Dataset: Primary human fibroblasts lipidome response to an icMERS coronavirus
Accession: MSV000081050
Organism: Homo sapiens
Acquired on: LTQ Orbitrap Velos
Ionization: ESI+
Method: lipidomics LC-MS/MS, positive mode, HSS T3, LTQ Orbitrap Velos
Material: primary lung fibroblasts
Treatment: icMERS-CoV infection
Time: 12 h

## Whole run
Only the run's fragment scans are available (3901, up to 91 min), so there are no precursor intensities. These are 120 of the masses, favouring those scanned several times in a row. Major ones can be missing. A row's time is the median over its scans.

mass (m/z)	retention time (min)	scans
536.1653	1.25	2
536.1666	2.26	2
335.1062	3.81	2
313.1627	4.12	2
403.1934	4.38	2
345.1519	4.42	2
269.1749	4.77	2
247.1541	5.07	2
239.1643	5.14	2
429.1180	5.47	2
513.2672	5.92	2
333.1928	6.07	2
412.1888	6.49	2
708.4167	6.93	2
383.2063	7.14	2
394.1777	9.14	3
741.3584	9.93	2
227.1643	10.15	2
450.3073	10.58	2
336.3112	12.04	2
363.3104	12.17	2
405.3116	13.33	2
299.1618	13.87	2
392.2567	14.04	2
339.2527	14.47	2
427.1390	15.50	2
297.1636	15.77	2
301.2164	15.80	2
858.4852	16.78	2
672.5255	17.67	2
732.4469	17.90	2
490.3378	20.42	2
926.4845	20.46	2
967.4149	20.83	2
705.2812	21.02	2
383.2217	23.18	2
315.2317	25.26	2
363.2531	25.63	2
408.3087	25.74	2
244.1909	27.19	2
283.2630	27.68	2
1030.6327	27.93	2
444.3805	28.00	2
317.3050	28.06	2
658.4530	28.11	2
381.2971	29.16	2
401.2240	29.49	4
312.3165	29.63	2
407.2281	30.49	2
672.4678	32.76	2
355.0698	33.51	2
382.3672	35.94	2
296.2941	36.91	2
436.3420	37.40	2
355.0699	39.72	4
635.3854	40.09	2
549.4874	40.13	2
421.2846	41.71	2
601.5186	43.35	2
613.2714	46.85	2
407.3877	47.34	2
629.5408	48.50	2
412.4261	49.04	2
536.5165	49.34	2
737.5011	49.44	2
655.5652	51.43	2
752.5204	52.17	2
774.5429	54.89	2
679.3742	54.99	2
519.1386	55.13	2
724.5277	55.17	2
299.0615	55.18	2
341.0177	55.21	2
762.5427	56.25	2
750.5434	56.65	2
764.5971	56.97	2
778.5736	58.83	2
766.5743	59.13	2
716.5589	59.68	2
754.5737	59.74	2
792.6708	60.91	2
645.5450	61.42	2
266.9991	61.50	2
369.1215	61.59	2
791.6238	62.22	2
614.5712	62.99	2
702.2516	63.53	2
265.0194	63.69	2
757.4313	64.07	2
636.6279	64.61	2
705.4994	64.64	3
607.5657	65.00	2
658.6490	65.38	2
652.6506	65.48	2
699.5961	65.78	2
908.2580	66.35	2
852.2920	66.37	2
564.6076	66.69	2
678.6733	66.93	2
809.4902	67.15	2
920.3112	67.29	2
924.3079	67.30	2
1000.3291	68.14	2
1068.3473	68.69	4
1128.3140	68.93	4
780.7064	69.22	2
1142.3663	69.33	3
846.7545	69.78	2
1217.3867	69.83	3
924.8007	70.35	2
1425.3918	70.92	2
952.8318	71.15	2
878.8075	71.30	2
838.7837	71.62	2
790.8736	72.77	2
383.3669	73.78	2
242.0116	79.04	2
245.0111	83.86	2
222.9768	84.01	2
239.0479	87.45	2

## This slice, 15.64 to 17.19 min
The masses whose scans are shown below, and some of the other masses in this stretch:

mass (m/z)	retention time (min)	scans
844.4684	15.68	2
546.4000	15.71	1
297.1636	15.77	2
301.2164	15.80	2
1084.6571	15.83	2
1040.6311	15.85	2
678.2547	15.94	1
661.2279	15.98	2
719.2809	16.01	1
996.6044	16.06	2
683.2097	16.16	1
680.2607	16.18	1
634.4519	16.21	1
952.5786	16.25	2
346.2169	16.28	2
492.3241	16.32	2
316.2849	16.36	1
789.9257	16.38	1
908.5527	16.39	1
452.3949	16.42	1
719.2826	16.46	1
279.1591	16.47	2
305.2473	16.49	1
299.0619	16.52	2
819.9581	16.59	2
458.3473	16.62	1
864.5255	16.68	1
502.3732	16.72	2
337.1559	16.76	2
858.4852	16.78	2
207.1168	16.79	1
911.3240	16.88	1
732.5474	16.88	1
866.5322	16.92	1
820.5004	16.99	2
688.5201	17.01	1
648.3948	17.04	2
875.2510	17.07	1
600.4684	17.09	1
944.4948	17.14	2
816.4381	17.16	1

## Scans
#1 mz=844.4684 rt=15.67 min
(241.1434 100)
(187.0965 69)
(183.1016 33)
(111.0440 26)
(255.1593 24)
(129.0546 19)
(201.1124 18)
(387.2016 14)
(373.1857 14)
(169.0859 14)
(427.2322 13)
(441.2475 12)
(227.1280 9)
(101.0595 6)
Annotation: Ion C42H70NO16+, likely [M+NH4]+ of C42H66O16; structure open. (p = 0.87).
Annotated peaks:
- 441.2475 = C23H37O8+
- 427.2322 = C22H35O8+
- 387.2016 = C19H31O8+
- 373.1857 = C18H29O8+
- 255.1593 = C14H23O4+
- 241.1434 = C13H21O4+
- 227.1280 = C12H19O4+
- 201.1124 = C10H17O4+
- 187.0965 = C9H15O4+
- 183.1016 = C10H15O3+
- 169.0859 = C9H13O3+
- 129.0546 = C6H9O3+
- 111.0440 = C6H7O2+
- 101.0595 = C5H9O2+

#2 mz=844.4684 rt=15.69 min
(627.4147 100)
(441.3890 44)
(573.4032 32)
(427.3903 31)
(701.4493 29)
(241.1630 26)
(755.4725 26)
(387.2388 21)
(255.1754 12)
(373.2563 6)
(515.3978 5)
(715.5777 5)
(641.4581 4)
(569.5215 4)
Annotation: Ion formula probably C42H70NO16+. This scan alone may not settle the call. (p = 0.90).
Annotated peaks:
- 627.4147 = C37H57NO7+•
- 573.4032 = C34H55NO6+•
- 387.2388 = C20H35O7+

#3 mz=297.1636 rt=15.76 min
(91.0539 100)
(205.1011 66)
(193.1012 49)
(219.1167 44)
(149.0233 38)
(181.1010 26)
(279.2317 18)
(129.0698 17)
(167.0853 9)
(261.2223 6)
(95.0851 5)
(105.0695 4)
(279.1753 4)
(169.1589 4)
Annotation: Composition C23H21+; not identified further. (p = 0.94).
Annotated peaks:
- 219.1167 = C17H15+ loss of C6H6
- 205.1011 = C16H13+ loss of C7H8
- 193.1012 = C15H13+ loss of C8H8
- 181.1010 = C14H13+ loss of C9H8
- 167.0853 = C13H11+ loss of C10H10
- 129.0698 = C10H9+ loss of C13H12
- 105.0695 = C8H9+ loss of C15H12
- 95.0851 = C7H11+
- 91.0539 = C7H7+

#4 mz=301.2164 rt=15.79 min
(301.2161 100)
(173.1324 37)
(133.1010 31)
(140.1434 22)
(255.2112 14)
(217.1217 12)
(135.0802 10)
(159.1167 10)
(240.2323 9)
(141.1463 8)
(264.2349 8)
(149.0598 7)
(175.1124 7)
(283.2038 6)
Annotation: Composition C20H29O2+; not identified further. (p = 1.00). Likely class: Prenol lipids.
Annotated peaks:
- 301.2161 = precursor
- 255.2112 = C19H27+ loss of CH2O2
- 217.1217 = C14H17O2+ loss of C6H12
- 175.1124 = C12H15O+ loss of C8H14O
- 173.1324 = C13H17+ loss of C7H12O2
- 159.1167 = C12H15+ loss of C8H14O2
- 149.0598 = C9H9O2+ loss of C11H20
- 135.0802 = C9H11O+ loss of C11H18O
- 133.1010 = C10H13+ loss of C10H16O2

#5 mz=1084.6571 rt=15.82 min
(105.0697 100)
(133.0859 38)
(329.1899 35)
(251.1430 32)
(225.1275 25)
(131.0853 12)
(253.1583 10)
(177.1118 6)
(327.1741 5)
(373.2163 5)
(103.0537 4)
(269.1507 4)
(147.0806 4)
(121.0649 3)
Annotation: Small ions: 133.0859 C6H13O3+, 131.0853 C10H11+, 105.0697 C8H9+. No confident formula. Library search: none.

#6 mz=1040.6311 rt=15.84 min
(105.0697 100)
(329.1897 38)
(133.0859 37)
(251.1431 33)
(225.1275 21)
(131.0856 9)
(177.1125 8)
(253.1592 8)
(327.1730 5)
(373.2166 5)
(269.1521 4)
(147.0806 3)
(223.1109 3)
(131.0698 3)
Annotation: Small ions: 133.0859 C6H13O3+, 131.0856 C10H11+, 105.0697 C8H9+. No confident formula. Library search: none.

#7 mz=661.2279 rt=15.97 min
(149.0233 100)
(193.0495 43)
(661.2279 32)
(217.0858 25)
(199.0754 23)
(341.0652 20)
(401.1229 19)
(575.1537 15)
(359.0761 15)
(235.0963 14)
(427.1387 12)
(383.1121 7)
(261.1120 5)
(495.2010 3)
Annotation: Ion formula probably C36H37O12+. (p = 0.72).
Annotated peaks:
- 661.2279 = precursor
- 575.1537 = C31H27O11+ loss of C5H10O
- 427.1387 = C23H23O8+
- 401.1229 = C21H21O8+
- 383.1121 = C21H19O7+
- 359.0761 = C18H15O8+
- 341.0652 = C18H13O7+
- 261.1120 = C15H17O4+
- 235.0963 = C13H15O4+
- 217.0858 = C13H13O3+
- 199.0754 = C13H11O2+
- 193.0495 = C10H9O4+
- 149.0233 = C8H5O3+
Structure candidates for C36H36O12 [M+H]+, most likely first:
- CC1(C)COC(=O)c2ccccc2C(=O)OCCOC(=O)c2ccccc2C(=O)OCC(C)(C)COC(=O)c2ccccc2C(=O)OC1 (in silico), p=15%
- none of these, p=85%

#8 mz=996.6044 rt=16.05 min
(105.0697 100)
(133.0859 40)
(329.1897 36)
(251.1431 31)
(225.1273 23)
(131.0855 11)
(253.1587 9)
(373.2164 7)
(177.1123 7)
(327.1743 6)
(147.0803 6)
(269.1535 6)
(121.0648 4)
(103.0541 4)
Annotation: Small ions: 133.0859 C6H13O3+, 131.0855 C10H11+, 105.0697 C8H9+. No confident formula. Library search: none.

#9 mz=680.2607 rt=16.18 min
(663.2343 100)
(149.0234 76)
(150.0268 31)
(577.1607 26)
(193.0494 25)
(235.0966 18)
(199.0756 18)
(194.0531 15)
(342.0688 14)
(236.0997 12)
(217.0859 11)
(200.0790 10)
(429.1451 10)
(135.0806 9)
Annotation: Neutral losses: NH3 to 663.2343. Small ions: 135.0806 C9H11O+. Ranked ion formulas (unconfirmed): C38H38N3O9+ 0.28; C32H40F2N3O11+ 0.13. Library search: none.

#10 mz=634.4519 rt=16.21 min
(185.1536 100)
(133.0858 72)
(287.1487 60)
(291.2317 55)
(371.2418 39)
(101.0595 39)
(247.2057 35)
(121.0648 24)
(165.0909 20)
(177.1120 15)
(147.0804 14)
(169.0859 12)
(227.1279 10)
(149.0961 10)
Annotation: Nonoxynol-9, CCCCCCCCCc1ccc(OCCOCCOCCOCCOCCOCCOCCOCCOCCO)cc1 or a close isomer (C33H60O10, [M+NH4]+). (p = 0.96). Likely class: Phenol ethers.
Annotated peaks:
- 371.2418 = C20H35O6+
- 291.2317 = C19H31O2+
- 287.1487 = C14H23O6+
- 247.2057 = C17H27O+
- 227.1279 = C12H19O4+
- 185.1536 = C11H21O2+
- 177.1120 = C8H17O4+
- 169.0859 = C9H13O3+
- 165.0909 = C10H13O2+
- 149.0961 = C10H13O+
- 147.0804 = C10H11O+
- 133.0858 = C6H13O3+
- 121.0648 = C8H9O+
- 101.0595 = C5H9O2+
Structure candidates for C33H60O10 [M+NH4]+, most likely first:
- Nonoxynol-9, CCCCCCCCCc1ccc(OCCOCCOCCOCCOCCOCCOCCOCCOCCO)cc1, p=26%
- CCC(C)CCC(CC)c1ccc(OCCOCCOCCOCCOCCOCCOCCOCCOCCO)cc1, p=9%
- CCCCCCCCCc1ccccc1OCCOCCOCCOCCOCCOCCOCCOCCOCCO, p=4%
- CCC(C)CC(C)(CC)c1ccc(OCCOCCOCCOCCOCCOCCOCCOCCOCCO)cc1, p=3%
- none of these, p=58%

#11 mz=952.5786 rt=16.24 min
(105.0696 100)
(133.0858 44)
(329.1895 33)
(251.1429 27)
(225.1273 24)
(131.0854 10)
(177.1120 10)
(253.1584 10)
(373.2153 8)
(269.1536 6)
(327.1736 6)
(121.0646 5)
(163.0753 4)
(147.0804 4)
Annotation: Small ions: 133.0858 C6H13O3+, 131.0854 C10H11+, 121.0646 C8H9O+, 105.0696 C8H9+. No confident formula. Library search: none.

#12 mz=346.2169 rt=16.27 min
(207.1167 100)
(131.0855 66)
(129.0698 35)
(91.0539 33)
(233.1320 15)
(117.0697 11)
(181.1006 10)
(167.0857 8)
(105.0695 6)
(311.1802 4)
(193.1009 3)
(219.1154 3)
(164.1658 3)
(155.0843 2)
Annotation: Ion formula probably C24H28NO+. (p = 0.82).
Annotated peaks:
- 311.1802 = C24H23+ loss of H2O + NH3
- 233.1320 = C18H17+ loss of C6H11NO
- 207.1167 = C16H15+ loss of C8H13NO
- 181.1006 = C14H13+ loss of C10H15NO
- 167.0857 = C13H11+ loss of C11H17NO
- 131.0855 = C10H11+
- 129.0698 = C10H9+
- 117.0697 = C9H9+
- 105.0695 = C8H9+
- 91.0539 = C7H7+

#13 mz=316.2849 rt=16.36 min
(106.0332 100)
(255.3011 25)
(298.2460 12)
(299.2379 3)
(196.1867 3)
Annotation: Ion formula probably C18H38NO3+. Some main peaks are unassigned, so the spectrum may be mixed.

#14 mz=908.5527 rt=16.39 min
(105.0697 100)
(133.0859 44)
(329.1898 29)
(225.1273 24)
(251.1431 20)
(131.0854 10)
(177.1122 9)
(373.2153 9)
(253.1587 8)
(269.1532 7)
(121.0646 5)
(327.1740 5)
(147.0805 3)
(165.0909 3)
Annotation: Small ions: 133.0859 C6H13O3+, 131.0854 C10H11+, 121.0646 C8H9O+, 105.0697 C8H9+. No confident formula. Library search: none.

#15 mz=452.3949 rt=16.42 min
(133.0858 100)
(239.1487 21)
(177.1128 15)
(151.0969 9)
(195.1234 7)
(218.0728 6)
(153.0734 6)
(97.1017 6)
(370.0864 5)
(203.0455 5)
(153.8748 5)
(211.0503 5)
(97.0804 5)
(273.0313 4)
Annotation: Tentatively CCCCCCCCCCCCCCOCCOCCOCCOCCOCCO or a related isomer (C24H50O6, [M+NH4]+). (p = 0.52). Likely class: Organooxygen compounds.
Annotated peaks:
- 239.1487 = C10H23O6+
- 195.1234 = C8H19O5+
- 151.0969 = C6H15O4+
- 97.1017 = C7H13+
Structure candidates for C24H50O6 [M+NH4]+, most likely first:
- CCCCCCCCCCCCCCOCCOCCOCCOCCOCCO, p=43%
- none of these, p=57%

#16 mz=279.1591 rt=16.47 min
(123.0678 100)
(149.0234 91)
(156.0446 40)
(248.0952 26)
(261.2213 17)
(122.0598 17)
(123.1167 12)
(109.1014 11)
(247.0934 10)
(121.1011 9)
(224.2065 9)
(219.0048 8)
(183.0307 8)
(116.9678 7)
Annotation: Ion formula probably C16H23O4+.

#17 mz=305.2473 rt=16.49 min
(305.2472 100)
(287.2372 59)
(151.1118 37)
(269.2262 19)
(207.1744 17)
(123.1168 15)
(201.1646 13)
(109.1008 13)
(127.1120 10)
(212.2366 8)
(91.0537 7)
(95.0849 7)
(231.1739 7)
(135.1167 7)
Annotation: Ion C20H33O2+, likely [M+H]+ of C20H32O2; structure open. (p = 0.84).
Annotated peaks:
- 305.2472 = precursor
- 287.2372 = C20H31O+ loss of H2O
- 269.2262 = C20H29+ loss of 2 H2O
- 231.1739 = C16H23O+ loss of C4H10O
- 207.1744 = C14H23O+ loss of C6H10O
- 201.1646 = C15H21+ loss of C5H12O2
- 151.1118 = C10H15O+ loss of C10H18O
- 135.1167 = C10H15+ loss of C10H18O2
- 127.1120 = C8H15O+ loss of C12H18O
- 123.1168 = C9H15+ loss of C11H18O2
- 109.1008 = C8H13+ loss of C12H20O2
- 95.0849 = C7H11+
- 91.0537 = C7H7+

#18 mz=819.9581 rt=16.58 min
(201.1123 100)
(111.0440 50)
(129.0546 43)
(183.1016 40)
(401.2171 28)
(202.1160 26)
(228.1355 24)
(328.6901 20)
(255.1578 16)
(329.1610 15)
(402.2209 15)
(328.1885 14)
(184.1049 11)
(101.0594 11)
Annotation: Small ions: 129.0546 C6H9O3+, 111.0440 C6H7O2+, 101.0594 C5H9O2+. No confident formula. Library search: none.

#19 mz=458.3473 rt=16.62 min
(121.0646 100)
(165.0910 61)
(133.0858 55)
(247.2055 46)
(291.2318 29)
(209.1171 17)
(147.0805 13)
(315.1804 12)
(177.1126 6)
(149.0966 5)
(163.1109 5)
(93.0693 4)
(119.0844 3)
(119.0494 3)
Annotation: Ion C25H48NO6+, likely [M+NH4]+ of C25H44O6; structure open. (p = 0.98). Likely class: Benzene and substituted derivatives.
Annotated peaks:
- 315.1804 = C16H27O6+ loss of C9H21N
- 247.2055 = C17H27O+
- 209.1171 = C12H17O3+
- 165.0910 = C10H13O2+
- 163.1109 = C11H15O+
- 149.0966 = C10H13O+
- 147.0805 = C10H11O+
- 121.0646 = C8H9O+
- 93.0693 = C7H9+
Structure candidates for C25H44O6 [M+NH4]+, most likely first:
- CCCCCCC(C)(C)c1ccc(OCCOCCOCCOCCOCCO)cc1, p=43%
- CCCCCCCCCc1ccc(OCCOCCOCCOCCOCCO)cc1, p=11%
- CCCCCC(C)(CC)c1ccc(OCCOCCOCCOCCOCCO)cc1, p=4%
- CCC(C)CCC(CC)c1ccc(OCCOCCOCCOCCOCCO)cc1, p=4%
- none of these, p=38%

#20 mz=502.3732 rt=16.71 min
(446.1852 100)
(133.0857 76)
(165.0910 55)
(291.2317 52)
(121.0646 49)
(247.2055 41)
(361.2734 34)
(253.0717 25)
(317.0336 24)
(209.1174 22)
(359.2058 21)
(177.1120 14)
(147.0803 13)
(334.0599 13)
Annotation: Composition C27H52NO7+; not identified further. (p = 0.92).
Annotated peaks:
- 359.2058 = C18H31O7+ loss of C9H21N
- 247.2055 = C17H27O+
- 209.1174 = C12H17O3+
- 165.0910 = C10H13O2+
- 147.0803 = C10H11O+
- 121.0646 = C8H9O+
Structure candidates for C27H48O7 [M+NH4]+, most likely first:
- CCCCCCCCCc1ccc(OCCOCCOCCOCCOCCOCCO)cc1, p=41%
- CCCCCCCCCc1ccccc1OCCOCCOCCOCCOCCOCCO, p=4%
- none of these, p=55%

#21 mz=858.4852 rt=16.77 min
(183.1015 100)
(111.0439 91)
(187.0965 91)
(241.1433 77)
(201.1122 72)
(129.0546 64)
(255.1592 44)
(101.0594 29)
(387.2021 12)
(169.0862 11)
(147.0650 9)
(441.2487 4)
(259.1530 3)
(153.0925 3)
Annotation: Small ions: 169.0862 C9H13O3+, 129.0546 C6H9O3+, 111.0439 C6H7O2+, 101.0594 C5H9O2+. No confident formula. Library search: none.

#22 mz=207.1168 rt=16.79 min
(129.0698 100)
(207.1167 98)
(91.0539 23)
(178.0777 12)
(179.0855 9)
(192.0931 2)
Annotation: Composition C16H15+; not identified further. (p = 1.00).
Annotated peaks:
- 207.1167 = precursor
- 179.0855 = C14H11+ loss of C2H4
- 178.0777 = C14H10+•
- 129.0698 = C10H9+ loss of C6H6
- 91.0539 = C7H7+ loss of C9H8

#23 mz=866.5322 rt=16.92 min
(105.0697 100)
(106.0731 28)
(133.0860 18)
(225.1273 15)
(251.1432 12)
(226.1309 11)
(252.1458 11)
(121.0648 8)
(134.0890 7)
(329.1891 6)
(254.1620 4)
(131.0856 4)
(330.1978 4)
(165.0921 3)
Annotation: Small ions: 133.0860 C6H13O3+, 121.0648 C8H9O+, 105.0697 C8H9+. No confident formula. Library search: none.

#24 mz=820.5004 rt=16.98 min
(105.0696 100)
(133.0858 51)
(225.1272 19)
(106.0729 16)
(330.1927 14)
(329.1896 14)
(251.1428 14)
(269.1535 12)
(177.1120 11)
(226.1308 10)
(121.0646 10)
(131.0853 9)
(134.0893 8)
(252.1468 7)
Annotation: Small ions: 133.0858 C6H13O3+, 131.0853 C10H11+, 121.0646 C8H9O+, 105.0696 C8H9+. No confident formula. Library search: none.

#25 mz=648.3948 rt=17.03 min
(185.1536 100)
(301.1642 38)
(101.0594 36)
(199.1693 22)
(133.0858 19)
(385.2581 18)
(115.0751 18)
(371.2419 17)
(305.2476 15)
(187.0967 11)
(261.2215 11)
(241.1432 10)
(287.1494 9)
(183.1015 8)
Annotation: Ion formula probably C32H58NO12+. (p = 0.63).
Annotated peaks:
- 385.2581 = C21H37O6+
- 371.2419 = C20H35O6+
- 305.2476 = C20H33O2+
- 301.1642 = C15H25O6+
- 287.1494 = C14H23O6+
- 261.2215 = C18H29O+
- 241.1432 = C13H21O4+
- 199.1693 = C12H23O2+
- 187.0967 = C9H15O4+
- 185.1536 = C11H21O2+
- 183.1015 = C10H15O3+
- 133.0858 = C6H13O3+
- 115.0751 = C6H11O2+
- 101.0594 = C5H9O2+

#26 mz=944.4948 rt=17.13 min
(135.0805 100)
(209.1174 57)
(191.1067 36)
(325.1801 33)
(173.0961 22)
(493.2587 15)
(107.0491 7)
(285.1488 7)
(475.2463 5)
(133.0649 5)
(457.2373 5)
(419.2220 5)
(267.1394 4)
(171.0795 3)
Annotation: Ion C57H70NO11+, likely [M+NH4]+ of C57H66O11; structure open. (p = 0.84).
Annotated peaks:
- 493.2587 = C30H37O6+
- 475.2463 = C30H35O5+
- 457.2373 = C30H33O4+
- 419.2220 = C27H31O4+
- 325.1801 = C21H25O3+
- 285.1488 = C18H21O3+
- 209.1174 = C12H17O3+
- 191.1067 = C12H15O2+
- 173.0961 = C12H13O+
- 135.0805 = C9H11O+
- 133.0649 = C9H9O+
- 107.0491 = C7H7O+
Structure candidates for C57H66O11 [M+NH4]+, most likely first:
- CC(C)(c1ccc(OCC(O)CO)cc1)c1ccc(OCC(O)COc2ccc(C(C)(C)c3ccc(OCC(O)COc4ccc(C(C)(C)c5ccc(OCC6CO6)cc5)cc4)cc3)cc2)cc1 (in silico), p=16%
- none of these, p=84%

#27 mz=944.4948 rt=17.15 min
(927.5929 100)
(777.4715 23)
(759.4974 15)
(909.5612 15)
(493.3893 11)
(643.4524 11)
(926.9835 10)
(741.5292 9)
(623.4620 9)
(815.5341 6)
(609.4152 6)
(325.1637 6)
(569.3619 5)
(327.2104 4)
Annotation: Ion formula probably C57H70NO11+. This scan alone may not settle the call. Some main peaks are unassigned, so the spectrum may be mixed.

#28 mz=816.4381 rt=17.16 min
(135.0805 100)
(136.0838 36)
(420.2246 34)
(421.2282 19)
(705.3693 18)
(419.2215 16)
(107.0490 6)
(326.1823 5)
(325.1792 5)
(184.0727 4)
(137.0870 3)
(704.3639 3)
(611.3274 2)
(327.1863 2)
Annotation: Ion formula probably C51H60NO8+. The selected precursor is its M+2 isotope peak. (p = 0.55)

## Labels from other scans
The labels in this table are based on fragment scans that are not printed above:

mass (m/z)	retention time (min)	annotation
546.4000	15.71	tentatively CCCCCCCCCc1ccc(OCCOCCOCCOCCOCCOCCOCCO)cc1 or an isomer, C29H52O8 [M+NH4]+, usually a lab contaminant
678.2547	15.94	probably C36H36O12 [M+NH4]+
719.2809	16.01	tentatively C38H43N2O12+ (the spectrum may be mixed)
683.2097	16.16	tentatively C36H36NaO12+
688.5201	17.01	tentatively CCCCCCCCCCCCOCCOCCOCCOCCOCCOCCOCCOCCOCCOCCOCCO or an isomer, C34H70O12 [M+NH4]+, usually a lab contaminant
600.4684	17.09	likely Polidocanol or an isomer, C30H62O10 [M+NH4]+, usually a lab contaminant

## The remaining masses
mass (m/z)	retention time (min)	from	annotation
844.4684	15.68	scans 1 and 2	probably C42H66O16 [M+NH4]+
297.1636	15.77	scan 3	C23H21+
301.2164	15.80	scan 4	C20H29O2+
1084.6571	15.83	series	probably an ethoxylated polymer, in a series 44.026 Da apart in neutral mass
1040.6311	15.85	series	probably an ethoxylated polymer, in a series 44.026 Da apart in neutral mass
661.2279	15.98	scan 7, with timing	probably [M+H]+ of the molecule that gives 678.2547 (C36H36O12)
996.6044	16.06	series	probably an ethoxylated polymer, in a series 44.026 Da apart in neutral mass
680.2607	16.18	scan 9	unknown
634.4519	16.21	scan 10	Nonoxynol-9 or an isomer, C33H60O10 [M+NH4]+, usually a lab contaminant
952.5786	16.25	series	probably an ethoxylated polymer, in a series 44.026 Da apart in neutral mass
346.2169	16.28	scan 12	tentatively C24H28NO+
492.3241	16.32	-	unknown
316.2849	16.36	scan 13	tentatively C18H38NO3+ (the spectrum may be mixed)
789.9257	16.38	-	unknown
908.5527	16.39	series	probably an ethoxylated polymer, in a series 44.026 Da apart in neutral mass
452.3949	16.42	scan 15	tentatively CCCCCCCCCCCCCCOCCOCCOCCOCCOCCO or an isomer, C24H50O6 [M+NH4]+, usually a lab contaminant
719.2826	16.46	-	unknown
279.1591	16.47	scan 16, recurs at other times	tentatively C16H23O4+ (perhaps background, or a peak's tail)
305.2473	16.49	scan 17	probably C20H32O2 [M+H]+
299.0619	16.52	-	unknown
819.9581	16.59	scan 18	unknown
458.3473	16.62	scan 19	probably C25H44O6 [M+NH4]+
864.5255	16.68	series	probably an ethoxylated polymer, in a series 44.026 Da apart in neutral mass
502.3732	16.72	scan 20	C27H52NO7+
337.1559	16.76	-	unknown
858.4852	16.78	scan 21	unknown
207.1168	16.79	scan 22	C16H15+
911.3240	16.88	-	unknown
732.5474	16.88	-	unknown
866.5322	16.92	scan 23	unknown
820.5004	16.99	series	probably an ethoxylated polymer, in a series 44.026 Da apart in neutral mass
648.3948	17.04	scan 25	tentatively C32H58NO12+
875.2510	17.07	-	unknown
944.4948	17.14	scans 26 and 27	probably C57H66O11 [M+NH4]+
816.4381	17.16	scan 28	perhaps an isotope peak of C51H60NO8+

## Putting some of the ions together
- At 15.94 min, 2 masses probably come from one molecule, C36H36O12: 678.2547 [M+NH4]+ and 661.2279 [M+H]+.